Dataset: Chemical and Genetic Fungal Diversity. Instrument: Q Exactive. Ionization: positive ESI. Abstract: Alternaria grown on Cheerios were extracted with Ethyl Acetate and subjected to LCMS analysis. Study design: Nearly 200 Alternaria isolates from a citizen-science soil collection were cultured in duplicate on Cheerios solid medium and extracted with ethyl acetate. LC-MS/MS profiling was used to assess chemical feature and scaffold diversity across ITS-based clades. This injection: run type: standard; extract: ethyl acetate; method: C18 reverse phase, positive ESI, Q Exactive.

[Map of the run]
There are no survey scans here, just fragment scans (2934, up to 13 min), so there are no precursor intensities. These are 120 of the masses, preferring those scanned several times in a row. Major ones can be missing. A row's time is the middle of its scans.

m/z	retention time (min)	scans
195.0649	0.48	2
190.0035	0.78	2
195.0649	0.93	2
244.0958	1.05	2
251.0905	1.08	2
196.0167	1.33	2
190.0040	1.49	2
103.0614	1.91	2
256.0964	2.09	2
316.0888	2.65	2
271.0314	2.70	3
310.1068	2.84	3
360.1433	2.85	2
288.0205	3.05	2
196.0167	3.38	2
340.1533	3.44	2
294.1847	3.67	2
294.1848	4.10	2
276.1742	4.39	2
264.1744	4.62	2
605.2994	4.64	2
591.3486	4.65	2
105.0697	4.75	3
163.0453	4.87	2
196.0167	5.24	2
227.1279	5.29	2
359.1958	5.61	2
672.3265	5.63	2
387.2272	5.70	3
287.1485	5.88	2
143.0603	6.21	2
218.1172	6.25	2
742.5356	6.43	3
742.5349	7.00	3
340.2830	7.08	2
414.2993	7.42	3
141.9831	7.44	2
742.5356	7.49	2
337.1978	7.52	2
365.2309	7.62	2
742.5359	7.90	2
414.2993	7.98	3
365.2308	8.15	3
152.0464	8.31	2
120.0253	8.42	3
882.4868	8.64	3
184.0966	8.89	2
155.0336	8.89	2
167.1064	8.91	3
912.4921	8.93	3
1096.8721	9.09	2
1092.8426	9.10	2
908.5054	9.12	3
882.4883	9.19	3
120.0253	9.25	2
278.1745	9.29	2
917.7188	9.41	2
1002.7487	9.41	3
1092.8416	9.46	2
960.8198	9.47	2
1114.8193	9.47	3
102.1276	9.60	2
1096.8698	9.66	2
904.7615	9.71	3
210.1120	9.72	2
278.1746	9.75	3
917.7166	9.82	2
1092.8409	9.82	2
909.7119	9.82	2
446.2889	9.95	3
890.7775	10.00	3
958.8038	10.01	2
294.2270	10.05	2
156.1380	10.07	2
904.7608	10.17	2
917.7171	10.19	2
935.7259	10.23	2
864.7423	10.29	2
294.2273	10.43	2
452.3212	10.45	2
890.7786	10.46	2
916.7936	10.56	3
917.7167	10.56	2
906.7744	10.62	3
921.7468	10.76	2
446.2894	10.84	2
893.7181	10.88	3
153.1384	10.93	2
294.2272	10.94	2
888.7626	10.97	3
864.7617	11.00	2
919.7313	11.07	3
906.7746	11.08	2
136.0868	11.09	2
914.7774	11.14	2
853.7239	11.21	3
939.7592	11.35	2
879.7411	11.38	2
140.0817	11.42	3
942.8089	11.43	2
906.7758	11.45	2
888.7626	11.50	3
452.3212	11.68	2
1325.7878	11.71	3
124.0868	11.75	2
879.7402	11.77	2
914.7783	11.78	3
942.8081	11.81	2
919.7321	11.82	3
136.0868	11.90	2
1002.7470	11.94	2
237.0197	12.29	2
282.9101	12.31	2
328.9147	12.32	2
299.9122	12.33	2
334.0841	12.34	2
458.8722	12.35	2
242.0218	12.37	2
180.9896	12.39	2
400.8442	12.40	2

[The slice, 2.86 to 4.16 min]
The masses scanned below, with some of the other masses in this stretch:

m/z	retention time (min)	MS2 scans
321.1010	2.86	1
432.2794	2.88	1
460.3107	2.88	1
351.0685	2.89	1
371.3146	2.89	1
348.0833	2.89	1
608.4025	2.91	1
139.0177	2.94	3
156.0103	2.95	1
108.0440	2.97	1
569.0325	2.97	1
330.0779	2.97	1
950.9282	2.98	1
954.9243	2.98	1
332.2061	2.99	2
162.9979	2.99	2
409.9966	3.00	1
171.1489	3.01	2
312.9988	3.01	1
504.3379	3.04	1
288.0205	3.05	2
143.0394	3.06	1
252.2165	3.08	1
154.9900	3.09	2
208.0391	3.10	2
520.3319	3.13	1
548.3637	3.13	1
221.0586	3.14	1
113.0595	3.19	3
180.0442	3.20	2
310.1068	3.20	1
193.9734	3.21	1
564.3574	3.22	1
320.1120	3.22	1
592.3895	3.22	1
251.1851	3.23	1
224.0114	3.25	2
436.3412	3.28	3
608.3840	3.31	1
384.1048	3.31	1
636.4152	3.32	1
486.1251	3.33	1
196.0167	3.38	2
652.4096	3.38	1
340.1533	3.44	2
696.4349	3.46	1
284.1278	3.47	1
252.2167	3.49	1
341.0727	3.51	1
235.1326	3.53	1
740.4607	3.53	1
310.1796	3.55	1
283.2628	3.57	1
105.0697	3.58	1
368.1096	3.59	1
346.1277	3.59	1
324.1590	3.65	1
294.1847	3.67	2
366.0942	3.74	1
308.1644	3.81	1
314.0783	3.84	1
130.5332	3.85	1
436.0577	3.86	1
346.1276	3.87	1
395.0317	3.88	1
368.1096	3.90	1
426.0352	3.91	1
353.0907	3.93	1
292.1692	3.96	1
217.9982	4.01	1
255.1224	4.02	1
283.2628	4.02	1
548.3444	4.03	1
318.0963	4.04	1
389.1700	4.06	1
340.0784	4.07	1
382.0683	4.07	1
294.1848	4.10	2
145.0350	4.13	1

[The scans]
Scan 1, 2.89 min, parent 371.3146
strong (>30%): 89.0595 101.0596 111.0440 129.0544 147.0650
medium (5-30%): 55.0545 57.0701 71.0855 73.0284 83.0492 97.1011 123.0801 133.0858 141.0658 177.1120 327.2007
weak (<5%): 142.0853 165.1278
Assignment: Level 3: C22H42O4 | [M+H]+ | Di(2-ethylhexyl) adipate or isomer | CCCCC(CC)COC(=O)CCCCC(=O)OCC(CC)CCCC.
Peak assignments: 55.0545: C4H7+; 57.0701: C4H9+; 71.0855: C5H11+; 83.0492: C5H7O+; 101.0596: C5H9O2+; 111.0440: C6H7O2+; 129.0544: C6H9O3+; 147.0650: C6H11O4+

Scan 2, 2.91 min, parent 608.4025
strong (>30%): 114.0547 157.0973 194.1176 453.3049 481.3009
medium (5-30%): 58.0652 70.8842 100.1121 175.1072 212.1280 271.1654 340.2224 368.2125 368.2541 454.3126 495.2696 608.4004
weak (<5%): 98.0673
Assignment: Likely formula C31H53N5O7 ([M+H]+, ion C31H54N5O7+). (p = 0.97). Class: Peptidomimetics.
Possible structures for C31H53N5O7 [M+H]+ (probability): CCC(C)C1NC(=O)C2CCCN2C(=O)C(C(C)CC)OC(=O)CCNC(=O)C(C)N(C)C(=O)C(C(C)CC)N(C)C1=O 0.07; CCC(C)C1N=C(O)C2CCCN2C(=O)C(CC(C)C)OC(=O)CCN=C(O)C(C)N(C)C(=O)C(C(C)CC)N(C)C1=O 0.06; other 0.87
Peak assignments: 58.0652: C3H8N+; 100.1121: C6H14N+; 114.0547: C5H8NO2+; 157.0973: C7H13N2O2+; 175.1072: C7H15N2O3+; 194.1176: C11H16NO2+; 212.1280: C11H18NO3+; 271.1654: C13H23N2O4+; 340.2224: C17H30N3O4+; 368.2125: C13H30N5O7+; 368.2541: C19H34N3O4+; 453.3049: C23H41N4O5+ loss of C8H13NO2; 481.3009: C24H41N4O6+ loss of C7H13NO; 608.4004: precursor

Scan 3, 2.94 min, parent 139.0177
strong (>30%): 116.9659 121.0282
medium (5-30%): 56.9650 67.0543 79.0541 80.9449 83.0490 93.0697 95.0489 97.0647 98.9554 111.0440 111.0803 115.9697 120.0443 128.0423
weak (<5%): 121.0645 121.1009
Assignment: Unknown.

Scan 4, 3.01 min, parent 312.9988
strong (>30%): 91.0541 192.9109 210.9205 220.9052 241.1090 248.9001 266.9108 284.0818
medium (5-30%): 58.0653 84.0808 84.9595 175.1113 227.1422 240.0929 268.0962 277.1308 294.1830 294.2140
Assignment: Fragments with one fitting formula: 91.0541 C7H7+, 84.0808 C5H10N+, 58.0653 C3H8N+. Possible markers: 91.0541 (benzyl or tropylium).

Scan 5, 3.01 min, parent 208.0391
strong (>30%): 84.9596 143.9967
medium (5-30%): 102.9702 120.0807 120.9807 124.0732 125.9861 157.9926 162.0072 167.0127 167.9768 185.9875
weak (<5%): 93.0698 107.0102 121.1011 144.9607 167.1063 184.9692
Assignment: Likely calcium adduct ion: CaC7H10N3O2+. (p = 0.63)

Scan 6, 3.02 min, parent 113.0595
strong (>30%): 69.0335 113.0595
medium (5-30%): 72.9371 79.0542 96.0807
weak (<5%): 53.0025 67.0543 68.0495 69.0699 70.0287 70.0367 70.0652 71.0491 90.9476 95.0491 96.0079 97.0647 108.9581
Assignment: [M+H-H2O]+ of C6H10O3; best candidate, uncertain: (Hydroxyethyl)methacrylate, C=C(C)C(=O)OCCO. (p = 0.66).
Possible structures for C6H10O3 [M+H-H2O]+ (probability): (Hydroxyethyl)methacrylate, C=C(C)C(=O)OCCO 0.66; other 0.34
Peak assignments: 67.0543: C5H7+ loss of CH2O2; 69.0335: C4H5O+ loss of C2H4O; 69.0699: C5H9+ loss of CO2; 71.0491: C4H7O+ loss of C2H2O; 95.0491: C6H7O+ loss of H2O; 113.0595: precursor

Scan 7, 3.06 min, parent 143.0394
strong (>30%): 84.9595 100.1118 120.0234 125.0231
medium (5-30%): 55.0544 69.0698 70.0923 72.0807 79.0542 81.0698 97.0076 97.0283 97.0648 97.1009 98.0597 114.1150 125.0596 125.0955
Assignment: Fragments with one fitting formula: 98.0597 C5H8NO+, 97.0648 C6H9O+, 81.0698 C6H9+, 79.0542 C6H7+, 69.0698 C5H9+.

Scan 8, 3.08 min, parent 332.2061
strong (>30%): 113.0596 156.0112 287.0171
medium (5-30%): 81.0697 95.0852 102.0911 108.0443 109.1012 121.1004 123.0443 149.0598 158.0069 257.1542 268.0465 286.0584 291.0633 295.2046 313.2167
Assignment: Best ion formula, uncertain: C16H30NO6+. A better scan would help confirm this. Some main peaks are unassigned, so the spectrum may be mixed.

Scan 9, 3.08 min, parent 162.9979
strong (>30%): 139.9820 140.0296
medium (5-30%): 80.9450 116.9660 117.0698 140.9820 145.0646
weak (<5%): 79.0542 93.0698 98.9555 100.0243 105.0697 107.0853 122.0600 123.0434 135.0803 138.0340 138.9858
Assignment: Reads as inorganic or metal-containing ion. A better scan would help confirm this. (p = 0.78)

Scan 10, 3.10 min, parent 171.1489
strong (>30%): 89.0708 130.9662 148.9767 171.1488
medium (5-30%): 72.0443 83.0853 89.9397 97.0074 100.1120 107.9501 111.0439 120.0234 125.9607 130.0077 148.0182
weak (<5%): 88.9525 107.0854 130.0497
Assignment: Best ion formula, uncertain: C9H19N2O+. Some main peaks are unassigned, so the spectrum may be mixed.

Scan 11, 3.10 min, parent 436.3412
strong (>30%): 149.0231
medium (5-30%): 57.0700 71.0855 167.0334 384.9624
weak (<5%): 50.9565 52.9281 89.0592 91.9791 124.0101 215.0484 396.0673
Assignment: Likely formula C26H42O4 ([M+NH4]+, ion C26H46NO4+). (p = 0.91).
Possible structures for C26H42O4 [M+NH4]+ (probability): Dinonyl phthalate, CCCCCCCCCOC(=O)c1ccccc1C(=O)OCCCCCCCCC 0.11; Octyl decyl phthalate, CCCCCCCCCCOC(=O)c1ccccc1C(=O)OCCCCCCCC 0.05; 1-O-heptyl 2-O-undecyl benzene-1,2-dicarboxylate, CCCCCCCCCCCOC(=O)c1ccccc1C(=O)OCCCCCCC 0.04; bis(2-ethylheptyl) benzene-1,2-dicarboxylate, CCCCCC(CC)COC(=O)c1ccccc1C(=O)OCC(CC)CCCCC 0.03; other 0.77
Peak assignments: 57.0700: C4H9+; 71.0855: C5H11+; 149.0231: C8H5O3+; 167.0334: C8H7O4+

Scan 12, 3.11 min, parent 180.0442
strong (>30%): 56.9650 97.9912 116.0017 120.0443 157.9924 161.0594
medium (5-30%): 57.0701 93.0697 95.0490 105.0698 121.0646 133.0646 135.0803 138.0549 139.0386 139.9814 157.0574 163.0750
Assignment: Fragments with one fitting formula: 105.0698 C8H9+, 57.0701 C4H9+.

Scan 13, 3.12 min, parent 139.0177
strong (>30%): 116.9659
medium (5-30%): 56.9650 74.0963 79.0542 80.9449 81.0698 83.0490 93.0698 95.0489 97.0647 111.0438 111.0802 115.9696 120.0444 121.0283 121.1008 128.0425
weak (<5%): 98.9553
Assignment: No annotation.

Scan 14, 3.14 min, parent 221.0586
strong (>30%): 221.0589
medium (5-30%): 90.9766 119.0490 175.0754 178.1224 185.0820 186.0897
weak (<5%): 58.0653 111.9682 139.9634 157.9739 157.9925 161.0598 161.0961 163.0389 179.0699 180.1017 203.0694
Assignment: Best ion formula, uncertain: C10H10ClN4+. This spectrum alone may not be enough to confirm it.

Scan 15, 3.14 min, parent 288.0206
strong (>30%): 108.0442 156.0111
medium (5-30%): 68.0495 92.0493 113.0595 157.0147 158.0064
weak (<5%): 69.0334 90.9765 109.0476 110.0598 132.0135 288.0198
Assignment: [M+H]+ of C10H10ClN3O3S; best candidate, uncertain: Cc1onc(NS(=O)(=O)c2ccc(N)cc2)c1Cl. (p = 0.66).
Possible structures for C10H10ClN3O3S [M+H]+ (probability): Cc1onc(NS(=O)(=O)c2ccc(N)cc2)c1Cl 0.66; other 0.34
Peak assignments: 68.0495: C4H6N+; 92.0493: C6H6N+ loss of C4H5ClN2O3S; 108.0442: C6H6NO+ loss of C4H5ClN2O2S; 113.0595: C6H9O2+ loss of C4H2ClN3OS; 156.0111: C6H6NO2S+ loss of C4H5ClN2O; 288.0198: precursor

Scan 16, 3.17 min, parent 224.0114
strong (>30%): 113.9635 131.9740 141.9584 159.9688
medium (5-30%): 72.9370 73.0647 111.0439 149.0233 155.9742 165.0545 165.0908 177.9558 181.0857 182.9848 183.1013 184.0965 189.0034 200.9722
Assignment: Likely iron adduct ion: FeC7H10N3O2+. (p = 0.88)

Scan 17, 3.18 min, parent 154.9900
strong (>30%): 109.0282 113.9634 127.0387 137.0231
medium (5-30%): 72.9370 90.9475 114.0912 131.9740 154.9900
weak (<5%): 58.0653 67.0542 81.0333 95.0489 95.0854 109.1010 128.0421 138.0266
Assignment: Likely iron adduct ion: FeC4H7N2O+. A better scan would help confirm this. (p = 0.91)

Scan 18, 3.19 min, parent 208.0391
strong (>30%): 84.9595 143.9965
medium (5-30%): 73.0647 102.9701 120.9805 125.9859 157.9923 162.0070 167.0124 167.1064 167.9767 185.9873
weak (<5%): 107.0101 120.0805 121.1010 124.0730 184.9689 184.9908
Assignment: Likely calcium adduct ion: CaC7H10N3O2+. (p = 0.63)

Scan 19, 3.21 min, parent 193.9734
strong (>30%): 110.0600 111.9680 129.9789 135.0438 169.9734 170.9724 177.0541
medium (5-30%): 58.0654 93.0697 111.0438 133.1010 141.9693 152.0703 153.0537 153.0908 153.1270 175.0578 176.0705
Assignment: No annotation.

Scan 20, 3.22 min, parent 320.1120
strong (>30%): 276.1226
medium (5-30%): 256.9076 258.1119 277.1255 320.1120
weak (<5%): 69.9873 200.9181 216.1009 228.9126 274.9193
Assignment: Likely formula C16H17NO6 ([M+H]+, ion C16H18NO6+). A better scan would help confirm this. (p = 0.89).
Peak assignments: 258.1119: C15H16NO3+ loss of CH2O3; 276.1226: C15H18NO4+ loss of CO2; 320.1120: precursor

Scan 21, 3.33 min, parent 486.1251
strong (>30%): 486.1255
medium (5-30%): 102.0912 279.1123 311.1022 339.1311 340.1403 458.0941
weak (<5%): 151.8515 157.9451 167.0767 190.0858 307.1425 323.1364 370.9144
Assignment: Mass differences fit C2H4 to 458.0941. Fragments with one fitting formula: 102.0912 C5H12NO+.

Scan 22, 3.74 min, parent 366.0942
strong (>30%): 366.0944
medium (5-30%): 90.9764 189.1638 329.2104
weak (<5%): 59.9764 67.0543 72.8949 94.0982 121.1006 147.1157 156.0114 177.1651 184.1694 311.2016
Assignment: Best ion formula, uncertain: C18H17NNaO6+. This ion alone may not settle the call.

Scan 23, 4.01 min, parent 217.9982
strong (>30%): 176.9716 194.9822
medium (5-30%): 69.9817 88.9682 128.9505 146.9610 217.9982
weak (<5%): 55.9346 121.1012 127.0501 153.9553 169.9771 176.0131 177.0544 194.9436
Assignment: Reads as inorganic or metal-containing ion. (p = 0.80)

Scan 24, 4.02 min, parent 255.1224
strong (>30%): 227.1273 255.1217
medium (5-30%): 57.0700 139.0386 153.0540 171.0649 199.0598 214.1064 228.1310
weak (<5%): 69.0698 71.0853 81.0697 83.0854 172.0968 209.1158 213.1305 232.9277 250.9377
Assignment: Best ion formula, uncertain: C13H19O5+. (p = 0.78).
Peak assignments: 57.0700: C4H9+ loss of C9H10O5; 139.0386: C7H7O3+ loss of C6H12O2; 153.0540: C8H9O3+ loss of C5H10O2; 171.0649: C8H11O4+ loss of C5H8O; 199.0598: C9H11O5+ loss of C4H8; 227.1273: C12H19O4+ loss of CO; 255.1217: precursor

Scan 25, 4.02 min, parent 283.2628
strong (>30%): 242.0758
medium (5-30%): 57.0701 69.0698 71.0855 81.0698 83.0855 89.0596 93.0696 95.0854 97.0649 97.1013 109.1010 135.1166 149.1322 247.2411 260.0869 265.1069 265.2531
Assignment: The ion is C18H35O2+. (p = 1.00).
Peak assignments: 57.0701: C4H9+; 69.0698: C5H9+; 71.0855: C5H11+; 81.0698: C6H9+; 83.0855: C6H11+; 93.0696: C7H9+; 95.0854: C7H11+ loss of C11H24O2; 97.0649: C6H9O+ loss of C12H26O; 97.1013: C7H13+ loss of C11H22O2; 109.1010: C8H13+ loss of C10H22O2; 135.1166: C10H15+; 149.1322: C11H17+; 247.2411: C18H31+ loss of 2 H2O; 265.2531: C18H33O+ loss of H2O

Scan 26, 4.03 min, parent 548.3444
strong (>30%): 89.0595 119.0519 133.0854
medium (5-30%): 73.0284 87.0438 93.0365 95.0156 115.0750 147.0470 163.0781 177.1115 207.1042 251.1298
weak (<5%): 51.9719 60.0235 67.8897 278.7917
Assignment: Fragments with one fitting formula: 133.0854 C6H13O3+, 115.0750 C6H11O2+, 89.0595 C4H9O2+, 87.0438 C4H7O2+, 73.0284 C3H5O2+. Possible markers: 133.0854 (polyethylene glycol unit), 89.0595 (polyethylene glycol unit).

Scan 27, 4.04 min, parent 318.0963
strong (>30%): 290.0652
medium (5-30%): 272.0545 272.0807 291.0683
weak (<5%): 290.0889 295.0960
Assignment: Likely formula C16H15NO6 ([M+H]+, ion C16H16NO6+). (p = 0.71).
Peak assignments: 272.0545: C14H10NO5+ loss of C2H6O; 290.0652: C14H12NO6+ loss of C2H4

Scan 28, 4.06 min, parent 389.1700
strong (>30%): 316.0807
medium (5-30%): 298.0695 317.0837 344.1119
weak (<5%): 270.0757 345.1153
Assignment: Best ion formula, uncertain: C20H25N2O6+. (p = 0.55).
Peak assignments: 316.0807: C16H14NO6+ loss of C4H11N; 344.1119: C18H18NO6+ loss of C2H7N

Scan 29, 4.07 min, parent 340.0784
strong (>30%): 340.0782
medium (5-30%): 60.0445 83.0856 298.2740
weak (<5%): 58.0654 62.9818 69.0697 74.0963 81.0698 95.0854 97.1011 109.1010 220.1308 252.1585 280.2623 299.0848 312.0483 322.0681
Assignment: Elutes with scan 27, and together they fit one molecule, C16H15NO6, as [M+H]+ there and [M+Na]+ here. Going by this scan only: Mass differences fit H2O to 322.0681, C2H4 to 312.0483. Fragments with one fitting formula: 109.1010 C8H13+, 97.1011 C7H13+, 95.0854 C7H11+, 83.0856 C6H11+, 81.0698 C6H9+, 74.0963 C4H12N+, 69.0697 C5H9+, 60.0445 C2H6NO+, 58.0654 C3H8N+.

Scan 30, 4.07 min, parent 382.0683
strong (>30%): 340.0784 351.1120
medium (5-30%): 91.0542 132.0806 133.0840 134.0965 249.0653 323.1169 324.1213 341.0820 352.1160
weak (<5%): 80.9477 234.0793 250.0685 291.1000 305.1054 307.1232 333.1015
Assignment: Fragments with one fitting formula: 134.0965 C9H12N+, 132.0806 C9H10N+, 91.0542 C7H7+.

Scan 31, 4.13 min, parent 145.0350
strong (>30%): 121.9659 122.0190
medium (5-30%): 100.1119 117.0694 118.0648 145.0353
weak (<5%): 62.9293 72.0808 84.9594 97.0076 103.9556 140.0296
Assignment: No annotation.

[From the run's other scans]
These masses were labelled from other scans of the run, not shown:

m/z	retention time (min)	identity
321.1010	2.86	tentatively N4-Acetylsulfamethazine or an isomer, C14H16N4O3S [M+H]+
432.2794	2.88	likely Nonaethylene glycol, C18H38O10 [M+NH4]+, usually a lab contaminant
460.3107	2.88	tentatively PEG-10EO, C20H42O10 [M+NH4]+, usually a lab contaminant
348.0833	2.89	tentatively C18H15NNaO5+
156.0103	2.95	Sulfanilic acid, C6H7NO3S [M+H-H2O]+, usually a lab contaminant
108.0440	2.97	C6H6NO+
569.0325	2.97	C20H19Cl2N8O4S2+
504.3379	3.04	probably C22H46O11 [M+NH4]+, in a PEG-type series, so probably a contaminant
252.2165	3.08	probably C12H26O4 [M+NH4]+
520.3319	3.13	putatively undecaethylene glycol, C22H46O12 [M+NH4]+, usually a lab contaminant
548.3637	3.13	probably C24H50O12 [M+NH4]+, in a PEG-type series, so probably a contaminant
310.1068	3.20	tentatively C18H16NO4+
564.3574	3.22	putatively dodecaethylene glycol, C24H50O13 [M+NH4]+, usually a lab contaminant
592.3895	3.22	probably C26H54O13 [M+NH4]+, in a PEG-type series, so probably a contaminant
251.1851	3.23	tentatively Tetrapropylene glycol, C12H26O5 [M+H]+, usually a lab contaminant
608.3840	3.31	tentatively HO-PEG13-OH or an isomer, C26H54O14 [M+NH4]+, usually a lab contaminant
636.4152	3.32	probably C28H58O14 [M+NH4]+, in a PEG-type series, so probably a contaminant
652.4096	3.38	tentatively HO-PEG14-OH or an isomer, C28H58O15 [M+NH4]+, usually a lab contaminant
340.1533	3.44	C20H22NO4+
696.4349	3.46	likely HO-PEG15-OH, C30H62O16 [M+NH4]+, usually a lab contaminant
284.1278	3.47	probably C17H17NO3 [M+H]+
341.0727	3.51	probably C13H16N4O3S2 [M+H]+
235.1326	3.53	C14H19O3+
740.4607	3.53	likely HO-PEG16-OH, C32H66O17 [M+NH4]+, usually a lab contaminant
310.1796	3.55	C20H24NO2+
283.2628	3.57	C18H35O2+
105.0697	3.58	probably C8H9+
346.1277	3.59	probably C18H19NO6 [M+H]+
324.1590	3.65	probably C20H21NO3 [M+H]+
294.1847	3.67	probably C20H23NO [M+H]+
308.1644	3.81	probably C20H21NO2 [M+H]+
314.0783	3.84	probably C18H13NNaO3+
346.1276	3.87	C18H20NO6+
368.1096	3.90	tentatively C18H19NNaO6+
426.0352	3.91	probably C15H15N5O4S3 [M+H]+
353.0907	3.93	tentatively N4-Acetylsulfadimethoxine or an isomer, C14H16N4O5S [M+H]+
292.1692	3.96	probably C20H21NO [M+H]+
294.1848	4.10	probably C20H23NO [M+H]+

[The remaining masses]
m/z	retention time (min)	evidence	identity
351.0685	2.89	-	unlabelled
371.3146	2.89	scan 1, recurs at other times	tentatively Di(2-ethylhexyl) adipate or an isomer, C22H42O4 [M+H]+, usually a lab contaminant (perhaps background, or a peak's tail)
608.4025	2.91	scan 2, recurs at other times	probably C31H53N5O7 [M+H]+ (perhaps background, or a peak's tail)
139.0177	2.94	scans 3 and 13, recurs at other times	unlabelled (perhaps background, or a peak's tail)
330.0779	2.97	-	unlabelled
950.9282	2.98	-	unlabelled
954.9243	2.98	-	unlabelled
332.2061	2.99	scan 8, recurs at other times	tentatively C16H30NO6+ (the spectrum may be mixed) (perhaps background, or a peak's tail)
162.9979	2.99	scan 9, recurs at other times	probably an inorganic or metal-containing ion (perhaps background, or a peak's tail)
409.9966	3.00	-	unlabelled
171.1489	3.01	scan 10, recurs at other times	tentatively C9H19N2O+ (the spectrum may be mixed) (perhaps background, or a peak's tail)
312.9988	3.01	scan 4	unlabelled
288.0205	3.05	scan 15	tentatively Cc1onc(NS(=O)(=O)c2ccc(N)cc2)c1Cl, C10H10ClN3O3S [M+H]+, often an added standard
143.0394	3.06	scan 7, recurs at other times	unlabelled (perhaps background, or a peak's tail)
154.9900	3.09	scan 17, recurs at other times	probably an iron adduct ion (perhaps background, or a peak's tail)
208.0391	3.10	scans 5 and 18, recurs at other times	probably a calcium adduct ion (perhaps background, or a peak's tail)
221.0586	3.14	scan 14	tentatively C10H10ClN4+
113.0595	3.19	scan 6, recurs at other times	tentatively (Hydroxyethyl)methacrylate, C6H10O3 [M+H-H2O]+, usually a lab contaminant (perhaps background, or a peak's tail)
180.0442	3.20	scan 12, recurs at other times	unlabelled (perhaps background, or a peak's tail)
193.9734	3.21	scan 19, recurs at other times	unlabelled (perhaps background, or a peak's tail)
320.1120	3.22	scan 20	probably C16H17NO6 [M+H]+
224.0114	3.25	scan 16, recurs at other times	probably an iron adduct ion (perhaps background, or a peak's tail)
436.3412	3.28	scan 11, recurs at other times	probably C26H42O4 [M+NH4]+ (perhaps background, or a peak's tail)
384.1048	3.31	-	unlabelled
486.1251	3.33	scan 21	unlabelled
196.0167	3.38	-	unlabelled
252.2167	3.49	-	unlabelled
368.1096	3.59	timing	probably [M+Na]+ of the molecule that gives 346.1277 (C18H19NO6)
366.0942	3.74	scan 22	tentatively C18H17NNaO6+
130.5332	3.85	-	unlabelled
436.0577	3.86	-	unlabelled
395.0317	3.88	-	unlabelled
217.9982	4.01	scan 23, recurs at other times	probably an inorganic or metal-containing ion (perhaps background, or a peak's tail)
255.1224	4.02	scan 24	tentatively C13H19O5+
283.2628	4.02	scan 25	C18H35O2+
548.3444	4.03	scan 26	unlabelled
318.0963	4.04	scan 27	probably C16H15NO6 [M+H]+
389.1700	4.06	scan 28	tentatively C20H25N2O6+
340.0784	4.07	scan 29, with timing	probably [M+Na]+ of the molecule that gives 318.0963 (C16H15NO6)
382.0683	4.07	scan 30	unlabelled
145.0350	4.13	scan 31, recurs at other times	unlabelled (perhaps background, or a peak's tail)

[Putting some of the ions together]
- At 3.59 min, 2 masses probably come from one molecule, C18H19NO6: 346.1277 [M+H]+ and 368.1096 [M+Na]+.
- At 4.04 min, 2 masses probably come from one molecule, C16H15NO6: 318.0963 [M+H]+ and 340.0784 [M+Na]+.